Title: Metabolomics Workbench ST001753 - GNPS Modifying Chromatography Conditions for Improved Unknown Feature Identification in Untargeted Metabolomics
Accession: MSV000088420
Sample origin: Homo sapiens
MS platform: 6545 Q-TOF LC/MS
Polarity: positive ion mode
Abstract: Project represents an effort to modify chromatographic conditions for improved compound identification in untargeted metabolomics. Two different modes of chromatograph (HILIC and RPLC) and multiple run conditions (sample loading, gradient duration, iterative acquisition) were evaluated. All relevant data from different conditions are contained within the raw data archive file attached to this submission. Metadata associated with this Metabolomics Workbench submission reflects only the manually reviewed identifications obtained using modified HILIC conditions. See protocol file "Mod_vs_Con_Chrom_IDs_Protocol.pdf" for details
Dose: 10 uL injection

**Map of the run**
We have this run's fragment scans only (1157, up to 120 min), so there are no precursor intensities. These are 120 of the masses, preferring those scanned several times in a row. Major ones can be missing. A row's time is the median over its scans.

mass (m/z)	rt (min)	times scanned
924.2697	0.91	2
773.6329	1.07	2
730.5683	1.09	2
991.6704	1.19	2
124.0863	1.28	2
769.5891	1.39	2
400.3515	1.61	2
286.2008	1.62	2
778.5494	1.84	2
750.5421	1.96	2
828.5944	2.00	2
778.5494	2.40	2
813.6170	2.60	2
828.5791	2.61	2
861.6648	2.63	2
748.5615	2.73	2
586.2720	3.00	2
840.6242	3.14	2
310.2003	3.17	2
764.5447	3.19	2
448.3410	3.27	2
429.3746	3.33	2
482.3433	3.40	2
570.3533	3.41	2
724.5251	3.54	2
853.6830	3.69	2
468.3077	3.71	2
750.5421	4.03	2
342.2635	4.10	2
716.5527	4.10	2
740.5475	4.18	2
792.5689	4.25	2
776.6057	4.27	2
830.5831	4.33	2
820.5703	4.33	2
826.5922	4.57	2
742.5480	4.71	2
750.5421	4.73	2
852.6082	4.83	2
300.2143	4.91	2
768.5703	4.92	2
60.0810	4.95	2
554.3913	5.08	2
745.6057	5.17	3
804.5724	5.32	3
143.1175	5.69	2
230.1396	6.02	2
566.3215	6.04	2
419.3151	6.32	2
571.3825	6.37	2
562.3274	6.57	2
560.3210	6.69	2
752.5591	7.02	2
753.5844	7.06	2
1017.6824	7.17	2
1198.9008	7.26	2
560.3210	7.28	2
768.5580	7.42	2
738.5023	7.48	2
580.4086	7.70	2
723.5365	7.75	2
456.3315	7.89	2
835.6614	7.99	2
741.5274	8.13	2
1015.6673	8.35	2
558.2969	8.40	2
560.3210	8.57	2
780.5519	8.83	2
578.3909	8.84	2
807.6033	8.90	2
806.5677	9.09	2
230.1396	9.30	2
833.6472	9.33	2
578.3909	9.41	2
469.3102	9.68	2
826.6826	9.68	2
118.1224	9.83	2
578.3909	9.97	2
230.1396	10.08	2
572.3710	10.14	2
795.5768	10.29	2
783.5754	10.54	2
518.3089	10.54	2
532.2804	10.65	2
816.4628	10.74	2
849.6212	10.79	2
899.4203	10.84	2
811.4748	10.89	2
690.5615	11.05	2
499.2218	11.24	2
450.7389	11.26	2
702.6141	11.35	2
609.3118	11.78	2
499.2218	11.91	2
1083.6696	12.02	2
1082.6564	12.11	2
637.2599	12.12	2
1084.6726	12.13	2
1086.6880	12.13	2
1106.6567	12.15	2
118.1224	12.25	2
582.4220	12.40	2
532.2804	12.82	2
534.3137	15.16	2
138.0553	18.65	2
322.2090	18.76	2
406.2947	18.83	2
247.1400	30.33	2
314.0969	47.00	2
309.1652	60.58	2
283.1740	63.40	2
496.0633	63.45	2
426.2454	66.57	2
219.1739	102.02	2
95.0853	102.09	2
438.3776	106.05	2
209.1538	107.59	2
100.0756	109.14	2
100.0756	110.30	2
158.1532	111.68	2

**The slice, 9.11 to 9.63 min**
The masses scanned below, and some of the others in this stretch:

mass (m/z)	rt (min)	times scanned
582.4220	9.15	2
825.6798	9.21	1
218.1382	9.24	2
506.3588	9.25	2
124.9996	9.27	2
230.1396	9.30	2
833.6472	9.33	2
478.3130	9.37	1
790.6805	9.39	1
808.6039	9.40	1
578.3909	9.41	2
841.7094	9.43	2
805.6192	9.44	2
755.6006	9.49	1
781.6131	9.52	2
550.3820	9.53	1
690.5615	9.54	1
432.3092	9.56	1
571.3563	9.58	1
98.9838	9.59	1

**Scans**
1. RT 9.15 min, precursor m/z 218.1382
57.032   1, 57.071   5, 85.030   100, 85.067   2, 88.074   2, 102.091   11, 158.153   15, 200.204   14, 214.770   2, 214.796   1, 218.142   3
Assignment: Ion formula C10H20NO4+; adduct and structure open.

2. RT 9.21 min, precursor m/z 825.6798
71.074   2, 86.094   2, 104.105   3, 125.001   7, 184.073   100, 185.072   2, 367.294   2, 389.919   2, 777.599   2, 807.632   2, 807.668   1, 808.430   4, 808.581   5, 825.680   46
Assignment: Precursor ion composition C48H94N2O6P+; no structure assigned.

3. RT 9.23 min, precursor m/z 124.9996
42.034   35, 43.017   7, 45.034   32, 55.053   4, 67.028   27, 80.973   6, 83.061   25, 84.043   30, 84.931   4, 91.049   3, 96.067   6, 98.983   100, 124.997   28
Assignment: Ion formula probably C2H6O4P+. The call may need more than this one scan. (p = 0.83).
Peak formulas, by exact mass:
  43.017 = C2H3O+
  45.034 = C2H5O+
  80.973 = H2O3P+
  98.983 = H4O4P+
Chance of each structure:
  O=P1(O)OCCO1 as [M+H]+ (0.28)
  2-Hydroxyethyl phosphate, O=P(O)(O)OCCO as [M+H-H2O]+ (0.06)
  something else (0.66)

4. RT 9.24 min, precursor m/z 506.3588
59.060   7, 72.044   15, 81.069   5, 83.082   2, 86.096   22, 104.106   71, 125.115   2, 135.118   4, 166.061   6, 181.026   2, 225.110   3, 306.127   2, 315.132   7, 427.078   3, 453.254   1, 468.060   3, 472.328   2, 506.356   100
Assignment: Ion formula C26H53NO6P+; adduct and structure open. (p = 1.00). Likely class: Glycerophospholipids.
Peak formulas, by exact mass:
  72.044 = C3H6NO+
  86.096 = C5H12N+
  104.106 = C5H14NO+
  506.356 = C26H53NO6P+ (precursor)

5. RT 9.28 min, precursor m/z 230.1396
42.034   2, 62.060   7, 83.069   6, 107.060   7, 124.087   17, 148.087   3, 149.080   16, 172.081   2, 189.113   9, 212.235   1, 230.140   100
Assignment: Ion formula probably C12H16N5+. The call may need more than this one scan. (p = 0.84).
Peak formulas, by exact mass:
  42.034 = C2H4N+
  107.060 = C6H7N2+
  124.087 = C6H10N3+
  148.087 = C8H10N3+
  189.113 = C10H13N4+
  230.140 = C12H16N5+ (precursor)

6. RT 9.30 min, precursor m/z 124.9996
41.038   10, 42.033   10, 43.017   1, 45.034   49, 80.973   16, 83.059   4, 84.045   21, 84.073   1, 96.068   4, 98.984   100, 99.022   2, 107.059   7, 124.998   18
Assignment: C2H6O4P+; most likely C2H5O4P as [M+H]+. No structure assigned. (p = 0.73).
Peak formulas, by exact mass:
  45.034 = C2H5O+
  80.973 = H2O3P+
  98.984 = H4O4P+
Chance of each structure:
  O=P1(O)OCCO1 as [M+H]+ (0.22)
  2-Hydroxyethyl phosphate, O=P(O)(O)OCCO as [M+H-H2O]+ (0.08)
  something else (0.70)

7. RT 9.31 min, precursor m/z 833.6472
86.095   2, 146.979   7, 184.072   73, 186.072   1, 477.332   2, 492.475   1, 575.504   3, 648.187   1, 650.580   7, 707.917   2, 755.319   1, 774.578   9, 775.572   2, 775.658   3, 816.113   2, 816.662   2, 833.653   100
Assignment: Ion formula probably C47H91N2NaO6P+. (p = 0.67).
Peak formulas, by exact mass:
  774.578 = C44H82NNaO6P+
  833.653 = C47H91N2NaO6P+ (precursor)

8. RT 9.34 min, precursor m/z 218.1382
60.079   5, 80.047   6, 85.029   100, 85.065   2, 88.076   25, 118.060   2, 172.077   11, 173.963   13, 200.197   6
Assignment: Ion formula C10H20NO4+; adduct and structure open. (p = 1.00).
Peak formulas, by exact mass:
  85.029 = C4H5O2+
  88.076 = C4H10NO+

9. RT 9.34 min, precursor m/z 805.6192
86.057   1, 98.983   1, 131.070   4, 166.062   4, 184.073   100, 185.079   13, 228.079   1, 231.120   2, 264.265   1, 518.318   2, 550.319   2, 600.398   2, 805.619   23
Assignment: C47H86N2O6P+; most likely C47H85N2O6P as [M+H]+. No structure assigned. This scan alone may not settle the call. (p = 0.74).
Peak formulas, by exact mass:
  166.062 = C5H13NO3P+
  805.619 = C47H86N2O6P+ (precursor)

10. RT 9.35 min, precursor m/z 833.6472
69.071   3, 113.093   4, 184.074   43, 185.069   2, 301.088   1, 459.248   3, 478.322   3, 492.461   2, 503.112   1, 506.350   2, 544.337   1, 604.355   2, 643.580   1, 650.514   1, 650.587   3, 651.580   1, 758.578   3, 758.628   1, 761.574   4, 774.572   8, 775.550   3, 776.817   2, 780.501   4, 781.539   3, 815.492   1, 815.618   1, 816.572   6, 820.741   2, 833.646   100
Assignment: Ion formula probably C47H91N2NaO6P+. (p = 0.53).
Peak formulas, by exact mass:
  650.587 = C44H76NO2+
  758.578 = C44H82NNaO5P+
  774.572 = C44H82NNaO6P+
  833.646 = C47H91N2NaO6P+ (precursor)

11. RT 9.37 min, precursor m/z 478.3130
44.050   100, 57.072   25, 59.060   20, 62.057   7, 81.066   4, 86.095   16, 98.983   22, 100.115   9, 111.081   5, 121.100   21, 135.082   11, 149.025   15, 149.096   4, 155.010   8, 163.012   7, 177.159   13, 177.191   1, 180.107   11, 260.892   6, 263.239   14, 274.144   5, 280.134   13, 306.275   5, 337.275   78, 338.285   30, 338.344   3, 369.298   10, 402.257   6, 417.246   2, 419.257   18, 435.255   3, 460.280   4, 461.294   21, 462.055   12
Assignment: By mass alone: 121.100 C9H13+, 86.095 C5H12N+, 59.060 C2H7N2+. Possible markers: 86.095 (leucine or isoleucine immonium).

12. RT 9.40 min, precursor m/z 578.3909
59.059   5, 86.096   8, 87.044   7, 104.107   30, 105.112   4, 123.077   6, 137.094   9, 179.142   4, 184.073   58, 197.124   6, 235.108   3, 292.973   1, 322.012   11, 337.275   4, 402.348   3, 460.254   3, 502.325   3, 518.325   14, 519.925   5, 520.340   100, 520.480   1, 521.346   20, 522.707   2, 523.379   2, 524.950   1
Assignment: By mass alone: 104.107 C5H14NO+, 87.044 C4H7O2+, 86.096 C5H12N+, 59.059 C2H7N2+. Possible markers: 104.107 (choline).

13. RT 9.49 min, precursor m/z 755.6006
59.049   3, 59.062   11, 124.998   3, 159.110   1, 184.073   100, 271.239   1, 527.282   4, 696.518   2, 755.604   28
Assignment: Fragments are those of a sphingomyelin. Mass fits SM 38:3;O2, C43H83N2O6P, as [M+H]+.

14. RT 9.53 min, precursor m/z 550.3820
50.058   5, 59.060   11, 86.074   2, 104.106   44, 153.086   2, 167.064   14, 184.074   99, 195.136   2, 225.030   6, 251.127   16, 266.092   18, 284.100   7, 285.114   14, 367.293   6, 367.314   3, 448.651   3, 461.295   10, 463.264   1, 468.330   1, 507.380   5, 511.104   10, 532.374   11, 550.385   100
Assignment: By mass alone: 104.106 C5H14NO+, 59.060 C2H7N2+. Possible markers: 104.106 (choline).

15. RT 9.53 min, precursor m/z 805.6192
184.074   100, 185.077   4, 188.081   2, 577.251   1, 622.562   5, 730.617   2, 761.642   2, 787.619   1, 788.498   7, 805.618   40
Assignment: Ion formula probably C47H86N2O6P+.

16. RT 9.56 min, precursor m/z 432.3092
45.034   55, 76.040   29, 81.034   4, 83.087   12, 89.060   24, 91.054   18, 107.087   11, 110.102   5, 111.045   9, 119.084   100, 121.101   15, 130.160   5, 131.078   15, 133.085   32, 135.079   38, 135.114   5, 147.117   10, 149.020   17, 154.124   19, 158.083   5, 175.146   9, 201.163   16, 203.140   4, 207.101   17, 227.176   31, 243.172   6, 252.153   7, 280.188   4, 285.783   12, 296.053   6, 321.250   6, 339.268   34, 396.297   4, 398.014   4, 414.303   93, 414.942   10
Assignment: Ion formula C26H42NO4+; adduct and structure open.

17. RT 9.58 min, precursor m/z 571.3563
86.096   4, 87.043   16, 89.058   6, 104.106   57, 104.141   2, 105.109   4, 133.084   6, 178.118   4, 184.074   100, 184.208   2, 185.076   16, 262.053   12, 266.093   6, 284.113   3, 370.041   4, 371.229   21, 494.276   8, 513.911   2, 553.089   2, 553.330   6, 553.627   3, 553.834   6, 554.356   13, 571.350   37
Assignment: By mass alone: 104.106 C5H14NO+, 87.043 C4H7O2+. Possible markers: 104.106 (choline).

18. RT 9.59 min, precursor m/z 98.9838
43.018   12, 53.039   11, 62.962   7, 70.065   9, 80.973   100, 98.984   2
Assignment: Ion formula probably C2H4KO2+. (p = 0.65).
Peak formulas, by exact mass:
  43.018 = C2H3O+
  62.962 = C2K+
  80.973 = C2H2KO+
  98.984 = C2H4KO2+ (precursor)
Chance of each structure for C2H4O2 [M+K]+:
  acetate, CC(=O)O (0.27)
  something else (0.73)

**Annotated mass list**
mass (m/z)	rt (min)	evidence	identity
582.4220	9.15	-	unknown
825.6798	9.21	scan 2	C48H94N2O6P+
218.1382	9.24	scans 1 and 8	probably C10H20NO4+
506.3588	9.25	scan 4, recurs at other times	C26H53NO6P+ (perhaps background, or a peak's tail)
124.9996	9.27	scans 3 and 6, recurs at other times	probably C2H5O4P [M+H]+ (perhaps background, or a peak's tail)
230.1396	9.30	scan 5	tentatively C12H16N5+
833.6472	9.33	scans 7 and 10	tentatively C47H91N2NaO6P+
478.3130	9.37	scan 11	unknown
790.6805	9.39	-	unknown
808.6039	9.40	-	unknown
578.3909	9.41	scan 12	unknown
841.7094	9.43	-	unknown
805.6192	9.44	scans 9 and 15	probably C47H85N2O6P [M+H]+
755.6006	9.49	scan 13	SM 38:3;O2, C43H83N2O6P [M+H]+
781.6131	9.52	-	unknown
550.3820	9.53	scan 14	unknown
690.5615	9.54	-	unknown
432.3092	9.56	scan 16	probably C26H42NO4+
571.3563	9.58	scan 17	unknown
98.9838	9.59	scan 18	tentatively C2H4KO2+